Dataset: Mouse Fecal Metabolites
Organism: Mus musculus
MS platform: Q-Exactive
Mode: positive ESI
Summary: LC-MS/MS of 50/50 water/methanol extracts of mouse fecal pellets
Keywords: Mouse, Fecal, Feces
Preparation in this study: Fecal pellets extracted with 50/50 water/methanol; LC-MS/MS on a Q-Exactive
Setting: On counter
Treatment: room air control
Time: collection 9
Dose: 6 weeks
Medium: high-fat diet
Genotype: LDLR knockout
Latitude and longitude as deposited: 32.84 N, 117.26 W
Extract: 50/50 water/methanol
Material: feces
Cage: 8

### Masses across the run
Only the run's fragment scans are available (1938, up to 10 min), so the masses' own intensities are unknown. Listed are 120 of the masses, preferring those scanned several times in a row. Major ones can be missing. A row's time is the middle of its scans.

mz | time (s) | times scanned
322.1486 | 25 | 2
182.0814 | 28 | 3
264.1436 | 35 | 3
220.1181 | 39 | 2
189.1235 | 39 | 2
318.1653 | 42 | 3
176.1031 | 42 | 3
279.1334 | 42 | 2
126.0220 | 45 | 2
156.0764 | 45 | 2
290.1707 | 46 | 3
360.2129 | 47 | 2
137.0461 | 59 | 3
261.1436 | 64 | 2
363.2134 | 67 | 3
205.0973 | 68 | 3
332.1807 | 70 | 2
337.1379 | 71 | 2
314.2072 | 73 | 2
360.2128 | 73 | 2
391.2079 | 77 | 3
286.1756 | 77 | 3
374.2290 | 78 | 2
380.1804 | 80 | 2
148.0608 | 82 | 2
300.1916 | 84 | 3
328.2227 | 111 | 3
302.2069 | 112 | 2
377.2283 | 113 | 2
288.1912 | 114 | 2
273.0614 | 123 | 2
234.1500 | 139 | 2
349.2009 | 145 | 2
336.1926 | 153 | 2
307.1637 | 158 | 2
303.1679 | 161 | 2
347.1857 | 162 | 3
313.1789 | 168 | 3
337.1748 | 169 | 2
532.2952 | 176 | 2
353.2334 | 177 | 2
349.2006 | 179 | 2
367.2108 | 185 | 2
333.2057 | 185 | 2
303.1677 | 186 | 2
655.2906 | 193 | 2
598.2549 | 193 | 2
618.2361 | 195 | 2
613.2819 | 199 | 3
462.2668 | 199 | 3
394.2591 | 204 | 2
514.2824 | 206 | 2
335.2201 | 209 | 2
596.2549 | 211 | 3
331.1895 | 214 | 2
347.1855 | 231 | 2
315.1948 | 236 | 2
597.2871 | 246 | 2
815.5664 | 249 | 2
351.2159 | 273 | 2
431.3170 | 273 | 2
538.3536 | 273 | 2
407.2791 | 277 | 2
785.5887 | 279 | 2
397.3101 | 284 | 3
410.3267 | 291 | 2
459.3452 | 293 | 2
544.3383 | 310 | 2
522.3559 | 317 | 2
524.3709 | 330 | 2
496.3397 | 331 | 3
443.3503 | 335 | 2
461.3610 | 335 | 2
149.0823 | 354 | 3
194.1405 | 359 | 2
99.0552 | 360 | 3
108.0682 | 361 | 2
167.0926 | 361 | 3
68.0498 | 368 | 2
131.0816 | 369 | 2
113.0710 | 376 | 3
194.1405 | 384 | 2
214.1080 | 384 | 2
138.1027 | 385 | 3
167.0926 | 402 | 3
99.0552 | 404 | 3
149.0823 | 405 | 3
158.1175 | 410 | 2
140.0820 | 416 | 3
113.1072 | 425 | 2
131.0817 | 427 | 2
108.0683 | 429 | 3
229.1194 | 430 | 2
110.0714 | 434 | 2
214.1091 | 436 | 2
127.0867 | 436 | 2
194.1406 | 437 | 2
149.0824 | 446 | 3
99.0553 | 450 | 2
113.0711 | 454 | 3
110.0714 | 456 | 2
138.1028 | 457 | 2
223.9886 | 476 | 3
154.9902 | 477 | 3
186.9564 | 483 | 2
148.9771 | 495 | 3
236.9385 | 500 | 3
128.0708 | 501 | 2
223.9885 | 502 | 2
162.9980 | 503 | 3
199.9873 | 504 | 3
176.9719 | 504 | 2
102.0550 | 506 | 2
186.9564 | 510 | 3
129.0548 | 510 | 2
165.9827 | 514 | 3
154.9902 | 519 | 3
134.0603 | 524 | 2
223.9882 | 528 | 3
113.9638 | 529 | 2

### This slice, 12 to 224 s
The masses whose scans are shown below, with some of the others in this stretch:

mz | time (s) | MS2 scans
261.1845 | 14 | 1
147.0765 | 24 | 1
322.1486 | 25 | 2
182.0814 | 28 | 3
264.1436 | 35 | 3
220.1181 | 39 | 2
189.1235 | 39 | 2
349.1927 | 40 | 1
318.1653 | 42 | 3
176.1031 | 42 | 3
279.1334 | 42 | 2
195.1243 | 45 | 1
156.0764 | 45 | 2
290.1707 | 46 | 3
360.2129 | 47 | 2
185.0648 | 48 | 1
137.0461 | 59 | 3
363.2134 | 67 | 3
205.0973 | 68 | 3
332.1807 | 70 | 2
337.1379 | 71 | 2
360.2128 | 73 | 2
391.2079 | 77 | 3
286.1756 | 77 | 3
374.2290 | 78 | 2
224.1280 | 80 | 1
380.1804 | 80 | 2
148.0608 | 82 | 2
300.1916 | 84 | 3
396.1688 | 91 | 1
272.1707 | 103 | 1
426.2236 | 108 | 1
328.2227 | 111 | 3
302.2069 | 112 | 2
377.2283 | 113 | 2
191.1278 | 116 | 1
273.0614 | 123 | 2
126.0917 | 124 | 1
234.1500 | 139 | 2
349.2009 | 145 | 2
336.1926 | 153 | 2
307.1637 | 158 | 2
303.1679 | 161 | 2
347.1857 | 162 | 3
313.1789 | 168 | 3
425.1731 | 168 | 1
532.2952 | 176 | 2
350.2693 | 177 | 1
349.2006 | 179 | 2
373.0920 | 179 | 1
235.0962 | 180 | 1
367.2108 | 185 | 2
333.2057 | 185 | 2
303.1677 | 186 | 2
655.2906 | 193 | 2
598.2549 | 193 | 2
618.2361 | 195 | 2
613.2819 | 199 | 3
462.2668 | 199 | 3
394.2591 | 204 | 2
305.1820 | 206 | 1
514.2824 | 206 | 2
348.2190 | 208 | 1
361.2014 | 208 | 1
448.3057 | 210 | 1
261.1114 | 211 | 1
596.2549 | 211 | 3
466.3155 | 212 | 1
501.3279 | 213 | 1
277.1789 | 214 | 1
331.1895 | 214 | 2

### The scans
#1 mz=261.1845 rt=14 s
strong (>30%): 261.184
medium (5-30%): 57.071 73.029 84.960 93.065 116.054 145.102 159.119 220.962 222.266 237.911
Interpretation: Tentative composition C17H25O2+.

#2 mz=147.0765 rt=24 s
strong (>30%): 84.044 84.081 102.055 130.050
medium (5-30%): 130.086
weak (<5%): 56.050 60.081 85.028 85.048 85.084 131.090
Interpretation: Likely Glutamine, NC(=O)CCC(N)C(=O)O (C5H10N2O3, [M+H]+). (p = 0.89). Likely class: Carboxylic acids and derivatives.
Chance of each structure for C5H10N2O3 [M+H]+: Glutamine, NC(=O)CCC(N)C(=O)O: 0.89 | not listed: 0.11
Peak formulas, by exact mass: 130.050 = C5H8NO3+ | 102.055 = C4H8NO2+ | 84.044 = C4H6NO+

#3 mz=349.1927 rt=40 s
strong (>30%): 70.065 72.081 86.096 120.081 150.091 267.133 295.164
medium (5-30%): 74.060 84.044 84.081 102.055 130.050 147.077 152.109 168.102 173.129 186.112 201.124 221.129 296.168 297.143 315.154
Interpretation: Low-mass fragments fit 130.050 C5H8NO3+, 120.081 C8H10N+, 102.055 C4H8NO2+, 86.096 C5H12N+, 84.081 C5H10N+, 84.044 C4H6NO+, 74.060 C3H8NO+, 72.081 C4H10N+, 70.065 C4H8N+. Possible markers: 120.081 (phenylalanine immonium), 86.096 (leucine or isoleucine immonium), 84.081 (lysine or pipecolate immonium).

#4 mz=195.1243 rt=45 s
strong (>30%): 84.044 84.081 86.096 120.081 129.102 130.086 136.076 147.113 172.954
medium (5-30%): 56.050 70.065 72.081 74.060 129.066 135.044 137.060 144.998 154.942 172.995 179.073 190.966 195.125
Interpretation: Low-mass fragments fit 120.081 C8H10N+, 86.096 C5H12N+, 84.081 C5H10N+, 84.044 C4H6NO+, 74.060 C3H8NO+, 72.081 C4H10N+, 70.065 C4H8N+, 56.050 C3H6N+. Possible markers: 120.081 (phenylalanine immonium), 86.096 (leucine or isoleucine immonium), 84.081 (lysine or pipecolate immonium).

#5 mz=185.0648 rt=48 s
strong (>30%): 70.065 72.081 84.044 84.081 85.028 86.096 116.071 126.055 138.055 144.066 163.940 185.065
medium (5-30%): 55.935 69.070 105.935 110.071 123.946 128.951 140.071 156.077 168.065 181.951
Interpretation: Low-mass fragments fit 116.071 C5H10NO2+, 85.028 C4H5O2+, 69.070 C5H9+.

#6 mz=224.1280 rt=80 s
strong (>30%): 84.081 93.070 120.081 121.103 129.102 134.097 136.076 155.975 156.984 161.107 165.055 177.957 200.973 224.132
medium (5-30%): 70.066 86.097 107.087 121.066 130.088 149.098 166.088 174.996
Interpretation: Mass differences fit C3H9N to 165.055. Low-mass fragments fit 161.107 C10H13N2+, 136.076 C8H10NO+, 134.097 C9H12N+, 120.081 C8H10N+, 93.070 C7H9+, 86.097 C5H12N+, 84.081 C5H10N+, 70.066 C4H8N+. Possible markers: 136.076 (tyrosine immonium), 120.081 (phenylalanine immonium), 86.097 (leucine or isoleucine immonium).

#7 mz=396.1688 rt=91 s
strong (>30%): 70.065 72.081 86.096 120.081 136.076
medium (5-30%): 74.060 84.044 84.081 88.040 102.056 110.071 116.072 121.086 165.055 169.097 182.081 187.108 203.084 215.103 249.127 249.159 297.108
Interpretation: Low-mass fragments fit 120.081 C8H10N+, 102.056 C4H8NO2+, 88.040 C3H6NO2+, 86.096 C5H12N+, 84.081 C5H10N+, 84.044 C4H6NO+, 74.060 C3H8NO+, 72.081 C4H10N+, 70.065 C4H8N+. Possible markers: 120.081 (phenylalanine immonium), 86.096 (leucine or isoleucine immonium), 70.065 (proline immonium).

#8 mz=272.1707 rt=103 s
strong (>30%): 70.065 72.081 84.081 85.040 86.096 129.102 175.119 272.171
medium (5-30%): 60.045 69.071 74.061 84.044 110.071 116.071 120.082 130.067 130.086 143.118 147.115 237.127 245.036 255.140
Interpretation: Tentative composition C11H22N5O3+. A better scan would help confirm this. (p = 0.72).
Peak formulas, by exact mass: 272.171 = precursor | 175.119 = C6H15N4O2+ | 143.118 = C7H15N2O+ | 130.086 = C6H12NO2+ | 129.102 = C6H13N2O+ | 116.071 = C5H10NO2+ | 110.071 = C5H8N3+ | 86.096 = C5H12N+ | 85.040 = C3H5N2O+ | 84.081 = C5H10N+ | 84.044 = C4H6NO+ | 74.061 = C3H8NO+ | 72.081 = C4H10N+ | 70.065 = C4H8N+ | 69.071 = C5H9+ | 60.045 = C2H6NO+

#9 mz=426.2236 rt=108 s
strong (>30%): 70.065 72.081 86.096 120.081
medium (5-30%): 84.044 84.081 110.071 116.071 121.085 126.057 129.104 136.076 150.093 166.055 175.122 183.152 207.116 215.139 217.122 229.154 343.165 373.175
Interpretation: Ranked ion formulas (unconfirmed): C20H32N3O7+, score 0.17. Low-mass fragments fit 120.081 C8H10N+, 116.071 C5H10NO2+, 86.096 C5H12N+, 84.081 C5H10N+, 84.044 C4H6NO+, 72.081 C4H10N+, 70.065 C4H8N+. Possible markers: 120.081 (phenylalanine immonium), 86.096 (leucine or isoleucine immonium), 70.065 (proline immonium).

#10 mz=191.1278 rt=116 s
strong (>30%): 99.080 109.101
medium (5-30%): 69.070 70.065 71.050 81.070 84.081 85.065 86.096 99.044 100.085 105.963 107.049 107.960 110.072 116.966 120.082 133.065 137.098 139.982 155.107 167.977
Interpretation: Mass differences fit 2 H2O to 155.107. Low-mass fragments fit 86.096 C5H12N+, 84.081 C5H10N+, 71.050 C4H7O+, 70.065 C4H8N+, 69.070 C5H9+. Possible markers: 70.065 (proline immonium).

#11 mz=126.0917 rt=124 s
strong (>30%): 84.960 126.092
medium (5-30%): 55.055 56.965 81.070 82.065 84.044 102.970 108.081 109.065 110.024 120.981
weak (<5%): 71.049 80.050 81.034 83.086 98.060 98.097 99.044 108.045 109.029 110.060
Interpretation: The ion is C7H12NO+. Much of the strong signal is not assigned to this ion.

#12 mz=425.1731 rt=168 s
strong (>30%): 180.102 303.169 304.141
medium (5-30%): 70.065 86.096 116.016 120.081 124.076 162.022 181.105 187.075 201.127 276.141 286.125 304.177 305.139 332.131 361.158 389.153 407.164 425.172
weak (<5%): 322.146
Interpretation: Ranked ion formulas (unconfirmed): C20H29N2O6S+, score 0.39. Mass differences fit H2O to 407.164, 2 H2O to 389.153. Low-mass fragments fit 120.081 C8H10N+, 86.096 C5H12N+, 70.065 C4H8N+.

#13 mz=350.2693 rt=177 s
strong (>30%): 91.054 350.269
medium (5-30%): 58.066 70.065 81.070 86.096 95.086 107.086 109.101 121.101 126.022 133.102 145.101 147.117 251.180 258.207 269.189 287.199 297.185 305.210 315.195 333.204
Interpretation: Tentative composition C21H36NO3+. (p = 0.50).
Peak formulas, by exact mass: 350.269 = precursor | 305.210 = C19H29O3+ | 287.199 = C19H27O2+ | 269.189 = C19H25O+ | 258.207 = C14H28NO3+ | 251.180 = C19H23+ | 147.117 = C11H15+ | 145.101 = C11H13+ | 133.102 = C10H13+ | 121.101 = C9H13+ | 109.101 = C8H13+ | 107.086 = C8H11+ | 95.086 = C7H11+ | 91.054 = C7H7+ | 86.096 = C5H12N+ | 81.070 = C6H9+ | 70.065 = C4H8N+ | 58.066 = C3H8N+

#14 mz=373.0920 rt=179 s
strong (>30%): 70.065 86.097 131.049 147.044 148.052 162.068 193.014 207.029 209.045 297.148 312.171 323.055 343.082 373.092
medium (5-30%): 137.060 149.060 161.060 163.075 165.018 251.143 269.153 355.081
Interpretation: Mass differences fit H2O to 355.081, CH2O to 343.082. Low-mass fragments fit 86.097 C5H12N+, 70.065 C4H8N+. Possible markers: 86.097 (leucine or isoleucine immonium), 70.065 (proline immonium).

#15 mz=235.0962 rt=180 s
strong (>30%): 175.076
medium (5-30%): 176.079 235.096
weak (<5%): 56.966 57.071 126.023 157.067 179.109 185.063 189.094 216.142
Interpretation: The ion is C13H15O4+. A better scan would help confirm this. (p = 0.96).
Peak formulas, by exact mass: 235.096 = precursor | 175.076 = C11H11O2+

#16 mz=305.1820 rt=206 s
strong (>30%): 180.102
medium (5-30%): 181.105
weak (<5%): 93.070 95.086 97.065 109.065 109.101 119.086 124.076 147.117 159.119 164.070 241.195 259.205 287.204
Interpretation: Ranked ion formulas (unconfirmed): C12H25N4O5+, score 0.71. The first would be C12H24N4O5 as [M+H]+. Assuming C12H25N4O5+: fragments: 180.102 C10H14NO2+, 124.076 C7H10NO+, 109.065 C7H9O+, 97.065 C6H9O+.

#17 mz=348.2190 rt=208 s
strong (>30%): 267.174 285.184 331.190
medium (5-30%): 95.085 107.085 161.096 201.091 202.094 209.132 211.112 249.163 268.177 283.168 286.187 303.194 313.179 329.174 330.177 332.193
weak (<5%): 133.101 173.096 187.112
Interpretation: Ion C20H30NO4+, likely [M+NH4]+ of C20H26O4; structure open. (p = 0.97).
Chance of each structure for C20H26O4 [M+NH4]+: 15-Hydroxy-7-oxodehydroabietic acid, CC(C)(O)c1ccc2c(c1)C(=O)CC1C(C)(C(=O)O)CCCC21C: 0.12 | C=C1C(=O)C23CCC4C(C)(C(=O)O)CCCC4(C)C2=CCC1(O)C3: 0.05 | C=C1C(=O)C23CCC4C5(C)CCCC4(OC5=O)C2(C)CCC1(O)C3: 0.04 | not listed: 0.79
Peak formulas, by exact mass: 331.190 = C20H27O4+ | 313.179 = C20H25O3+ | 303.194 = C19H27O3+ | 285.184 = C19H25O2+ | 283.168 = C19H23O2+ | 267.174 = C19H23O+ | 249.163 = C19H21+ | 201.091 = C13H13O2+ | 187.112 = C13H15O+ | 173.096 = C12H13O+ | 161.096 = C11H13O+ | 133.101 = C10H13+ | 107.085 = C8H11+ | 95.085 = C7H11+

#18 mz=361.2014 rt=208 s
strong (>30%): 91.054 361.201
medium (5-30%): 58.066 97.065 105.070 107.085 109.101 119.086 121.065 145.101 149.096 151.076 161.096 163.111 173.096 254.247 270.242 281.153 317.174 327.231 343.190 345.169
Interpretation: The ion is C21H29O5+. (p = 0.99).
Chance of each structure for C21H28O5 [M+H]+: CC12OCC3OC4=C5CC=C6CC(O)C(O)CC6(C)C5CCC4(CO1)C32: 0.06 | CC12CCC(=O)C=C1CCC1C2C(O)CC2(C)C1CC1OC12C(=O)CO: 0.03 | Aldosterone, CC12CCC(=O)C=C1CCC1C2C(O)CC2(C=O)C(C(=O)CO)CCC12: 0.03 | not listed: 0.88
Peak formulas, by exact mass: 361.201 = precursor | 345.169 = C20H25O5+ | 343.190 = C21H27O4+ | 317.174 = C19H25O4+ | 281.153 = C19H21O2+ | 173.096 = C12H13O+ | 163.111 = C11H15O+ | 161.096 = C11H13O+ | 151.076 = C9H11O2+ | 149.096 = C10H13O+ | 145.101 = C11H13+ | 121.065 = C8H9O+ | 119.086 = C9H11+ | 109.101 = C8H13+ | 107.085 = C8H11+ | 105.070 = C8H9+ | 97.065 = C6H9O+ | 91.054 = C7H7+

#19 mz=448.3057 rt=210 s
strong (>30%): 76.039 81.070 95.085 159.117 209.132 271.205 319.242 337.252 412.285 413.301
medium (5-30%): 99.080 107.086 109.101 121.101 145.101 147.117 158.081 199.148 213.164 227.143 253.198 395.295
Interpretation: The ion is C26H42NO5+. (p = 1.00). Likely class: Steroids and steroid derivatives.
Peak formulas, by exact mass: 412.285 = C26H38NO3+ | 337.252 = C24H33O+ | 319.242 = C24H31+ | 271.205 = C19H27O+ | 227.143 = C16H19O+ | 213.164 = C16H21+ | 209.132 = C16H17+ | 199.148 = C15H19+ | 159.117 = C12H15+ | 158.081 = C7H12NO3+ | 147.117 = C11H15+ | 145.101 = C11H13+ | 121.101 = C9H13+ | 109.101 = C8H13+ | 107.086 = C8H11+ | 99.080 = C6H11O+ | 95.085 = C7H11+ | 81.070 = C6H9+ | 76.039 = C2H6NO2+

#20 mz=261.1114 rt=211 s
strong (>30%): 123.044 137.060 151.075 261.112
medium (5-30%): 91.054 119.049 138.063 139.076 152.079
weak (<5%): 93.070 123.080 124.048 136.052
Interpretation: Level 3: related to the [M+H]+ ion of Dendrophenol, COc1cc(CCc2cc(OC)c(O)c(OC)c2)ccc1O, with -C2H4O (-44.0262 Da). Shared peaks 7, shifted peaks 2. Ion C15H17O4+, neutral C15H16O4. The link is tentative.
Peak formulas, by exact mass: 261.112 = precursor | 151.075 = C9H11O2+ | 137.060 = C8H9O2+ | 123.044 = C7H7O2+ | 119.049 = C8H7O+ | 93.070 = C7H9+ | 91.054 = C7H7+

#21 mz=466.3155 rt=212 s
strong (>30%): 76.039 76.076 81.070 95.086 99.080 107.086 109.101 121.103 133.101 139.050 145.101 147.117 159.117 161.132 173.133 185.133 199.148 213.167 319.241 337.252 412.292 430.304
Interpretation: [M+H]+ of C26H43NO6: glycocholic acid, CC(CCC(=O)NCC(=O)O)C1CCC2C3C(O)CC4CC(O)CCC4(C)C3CC(O)C12C, or an isomer much like it. (p = 0.91). Likely class: Steroids and steroid derivatives.
Chance of each structure for C26H43NO6 [M+H]+: glycocholic acid, CC(CCC(=O)NCC(=O)O)C1CCC2C3C(O)CC4CC(O)CCC4(C)C3CC(O)C12C: 0.50 | CC(CCC(=O)NCC(=O)O)C1CCC2C3(O)CCC4CC(O)CCC4(C)C3CC(O)C12C: 0.07 | glycohyocholic acid, CC(CCC(=O)NCC(=O)O)C1CCC2C3C(O)C(O)C4CC(O)CCC4(C)C3CCC12C: 0.06 | not listed: 0.37
Peak formulas, by exact mass: 337.252 = C24H33O+ | 319.241 = C24H31+ | 199.148 = C15H19+ | 185.133 = C14H17+ | 173.133 = C13H17+ | 161.132 = C12H17+ | 159.117 = C12H15+ | 147.117 = C11H15+ | 145.101 = C11H13+ | 133.101 = C10H13+ | 109.101 = C8H13+ | 107.086 = C8H11+ | 99.080 = C6H11O+ | 95.086 = C7H11+ | 81.070 = C6H9+ | 76.076 = C3H10NO+ | 76.039 = C2H6NO2+

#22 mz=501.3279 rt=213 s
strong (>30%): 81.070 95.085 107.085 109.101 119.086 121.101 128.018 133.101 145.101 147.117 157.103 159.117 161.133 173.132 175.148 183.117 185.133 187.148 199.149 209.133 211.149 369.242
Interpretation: Tentative composition C24H45N4O7+. The call may need more than this one scan. (p = 0.55).
Peak formulas, by exact mass: 369.242 = C22H31N3O2+• | 211.149 = C16H19+ | 209.133 = C16H17+ | 199.149 = C15H19+ | 187.148 = C14H19+ | 185.133 = C14H17+ | 183.117 = C14H15+ | 175.148 = C13H19+ | 173.132 = C13H17+ | 161.133 = C12H17+ | 159.117 = C12H15+ | 147.117 = C11H15+ | 145.101 = C11H13+ | 133.101 = C10H13+ | 121.101 = C9H13+ | 119.086 = C9H11+ | 109.101 = C8H13+ | 107.085 = C8H11+ | 95.085 = C7H11+ | 81.070 = C6H9+

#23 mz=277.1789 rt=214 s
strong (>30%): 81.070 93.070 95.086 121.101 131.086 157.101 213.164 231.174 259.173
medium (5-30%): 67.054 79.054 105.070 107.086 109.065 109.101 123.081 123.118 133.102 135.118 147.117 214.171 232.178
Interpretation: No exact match. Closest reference: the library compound, C=C1CCC2C(C)(C(=O)O)CCCC2(C)C1CCC(=CCO)CO ([M+H-H2O]+ 319.2268), shifted by -42.0470 (-C3H6). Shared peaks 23, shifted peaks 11. That gives C17H25O3+. The scaffold is a hypothesis.
Peak formulas, by exact mass: 231.174 = C16H23O+ | 213.164 = C16H21+ | 157.101 = C12H13+ | 147.117 = C11H15+ | 133.102 = C10H13+ | 131.086 = C10H11+ | 123.081 = C8H11O+ | 121.101 = C9H13+ | 109.101 = C8H13+ | 109.065 = C7H9O+ | 107.086 = C8H11+ | 105.070 = C8H9+ | 95.086 = C7H11+ | 93.070 = C7H9+ | 81.070 = C6H9+ | 79.054 = C6H7+ | 67.054 = C5H7+

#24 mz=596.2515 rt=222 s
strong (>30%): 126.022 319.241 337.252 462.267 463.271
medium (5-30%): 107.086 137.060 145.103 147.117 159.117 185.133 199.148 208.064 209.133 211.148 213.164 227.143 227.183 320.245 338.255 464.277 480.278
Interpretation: Tentatively 3-Sulfocholyltaurine, CC(CCC(=O)NCCS(=O)(=O)O)C1CCC2C3C(O)CC4CC(OS(=O)(=O)O)CCC4(C)C3CC(O)C12C or a related isomer (C26H45NO10S2, [M+H]+). (p = 0.52). Likely class: Steroids and steroid derivatives.
Chance of each structure for C26H45NO10S2 [M+H]+: 3-Sulfocholyltaurine, CC(CCC(=O)NCCS(=O)(=O)O)C1CCC2C3C(O)CC4CC(OS(=O)(=O)O)CCC4(C)C3CC(O)C12C: 0.40 | CC(CCC(=O)NCCS(=O)(=O)O)C1CCC2C3C(OS(=O)(=O)O)CC4CC(O)CCC4(C)C3CC(O)C12C: 0.13 | CC(CCC(=O)NCCS(=O)(=O)O)C1CCC2C3C(OS(=O)(=O)O)C(O)C4CC(O)CCC4(C)C3CCC12C: 0.06 | not listed: 0.41
Peak formulas, by exact mass: 462.267 = C22H40NO9+ | 337.252 = C24H33O+ | 319.241 = C24H31+ | 227.183 = C14H27S+ | 227.143 = C16H19O+ | 213.164 = C16H21+ | 211.148 = C16H19+ | 209.133 = C16H17+ | 208.064 = C7H14NO4S+ | 199.148 = C15H19+ | 185.133 = C14H17+ | 159.117 = C12H15+ | 147.117 = C11H15+ | 137.060 = C8H9O2+ | 126.022 = C2H8NO3S+ | 107.086 = C8H11+

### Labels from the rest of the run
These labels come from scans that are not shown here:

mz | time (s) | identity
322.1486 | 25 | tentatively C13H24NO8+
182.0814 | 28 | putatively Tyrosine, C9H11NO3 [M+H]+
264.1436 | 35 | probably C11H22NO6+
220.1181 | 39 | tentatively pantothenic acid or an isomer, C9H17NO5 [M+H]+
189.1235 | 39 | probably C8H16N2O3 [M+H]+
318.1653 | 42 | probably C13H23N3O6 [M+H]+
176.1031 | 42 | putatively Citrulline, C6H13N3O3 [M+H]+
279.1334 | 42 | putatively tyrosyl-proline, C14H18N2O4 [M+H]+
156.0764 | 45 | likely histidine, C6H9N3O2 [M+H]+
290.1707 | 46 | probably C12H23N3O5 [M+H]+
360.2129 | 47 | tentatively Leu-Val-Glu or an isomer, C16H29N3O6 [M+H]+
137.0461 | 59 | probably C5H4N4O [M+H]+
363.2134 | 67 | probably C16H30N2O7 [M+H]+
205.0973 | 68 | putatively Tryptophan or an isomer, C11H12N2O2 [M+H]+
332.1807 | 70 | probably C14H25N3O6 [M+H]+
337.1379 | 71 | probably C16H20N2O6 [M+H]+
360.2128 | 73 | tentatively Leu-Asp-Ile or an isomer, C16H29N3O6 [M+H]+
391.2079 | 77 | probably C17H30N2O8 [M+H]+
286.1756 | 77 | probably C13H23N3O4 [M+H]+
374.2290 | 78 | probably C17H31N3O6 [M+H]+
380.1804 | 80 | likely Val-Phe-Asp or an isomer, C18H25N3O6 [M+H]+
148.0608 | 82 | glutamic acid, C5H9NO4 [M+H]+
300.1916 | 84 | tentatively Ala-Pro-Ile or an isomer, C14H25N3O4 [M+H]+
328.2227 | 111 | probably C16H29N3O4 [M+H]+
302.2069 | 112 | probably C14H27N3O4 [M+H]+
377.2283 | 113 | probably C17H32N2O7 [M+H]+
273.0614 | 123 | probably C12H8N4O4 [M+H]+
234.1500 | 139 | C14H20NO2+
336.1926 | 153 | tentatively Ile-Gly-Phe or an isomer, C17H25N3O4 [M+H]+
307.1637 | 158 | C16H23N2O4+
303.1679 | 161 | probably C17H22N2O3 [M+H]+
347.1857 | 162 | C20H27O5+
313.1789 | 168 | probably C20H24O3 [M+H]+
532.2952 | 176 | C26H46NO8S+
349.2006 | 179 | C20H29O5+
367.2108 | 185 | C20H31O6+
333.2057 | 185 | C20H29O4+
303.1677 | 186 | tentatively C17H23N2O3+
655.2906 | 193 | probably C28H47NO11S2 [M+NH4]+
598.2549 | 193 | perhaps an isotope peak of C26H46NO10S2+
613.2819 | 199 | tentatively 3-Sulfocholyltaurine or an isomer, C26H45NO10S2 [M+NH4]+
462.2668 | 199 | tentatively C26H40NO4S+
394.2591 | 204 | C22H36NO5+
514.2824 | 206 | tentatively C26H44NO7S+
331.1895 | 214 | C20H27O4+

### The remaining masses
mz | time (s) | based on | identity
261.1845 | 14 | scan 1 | tentatively C17H25O2+
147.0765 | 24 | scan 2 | likely Glutamine, C5H10N2O3 [M+H]+
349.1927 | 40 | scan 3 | not assigned
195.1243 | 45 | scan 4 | not assigned
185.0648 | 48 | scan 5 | not assigned
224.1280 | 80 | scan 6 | not assigned
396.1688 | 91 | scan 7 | not assigned
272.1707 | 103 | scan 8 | tentatively C11H22N5O3+
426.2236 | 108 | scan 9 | not assigned
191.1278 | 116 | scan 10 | not assigned
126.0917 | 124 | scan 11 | probably C7H12NO+ (the spectrum may be mixed)
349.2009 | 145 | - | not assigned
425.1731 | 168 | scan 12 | not assigned
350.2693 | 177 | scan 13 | tentatively C21H36NO3+
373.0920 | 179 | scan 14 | not assigned
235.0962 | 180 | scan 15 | probably C13H15O4+
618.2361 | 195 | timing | probably [M+Na]+ of the molecule that gives 613.2819 (tentatively 3-Sulfocholyltaurine or an isomer)
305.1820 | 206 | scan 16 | not assigned
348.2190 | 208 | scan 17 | probably C20H26O4 [M+NH4]+
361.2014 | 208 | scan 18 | C21H29O5+
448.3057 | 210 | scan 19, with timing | probably [M+H-H2O]+ of the molecule that gives 466.3155 (glycocholic acid or an isomer)
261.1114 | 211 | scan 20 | probably C15H16O4 [M+H]+
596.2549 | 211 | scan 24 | tentatively 3-Sulfocholyltaurine or an isomer, C26H45NO10S2 [M+H]+
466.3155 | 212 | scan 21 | glycocholic acid or an isomer, C26H43NO6 [M+H]+
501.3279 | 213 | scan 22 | tentatively C24H45N4O7+
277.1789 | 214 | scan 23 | C17H25O3+

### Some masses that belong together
- At 199 s, 2 masses probably come from one molecule, tentatively 3-Sulfocholyltaurine or an isomer (C26H45NO10S2): 613.2819 [M+NH4]+ and 618.2361 [M+Na]+.
- At 212 s, 2 masses probably come from one molecule, glycocholic acid or an isomer (C26H43NO6): 466.3155 [M+H]+ and 448.3057 [M+H-H2O]+.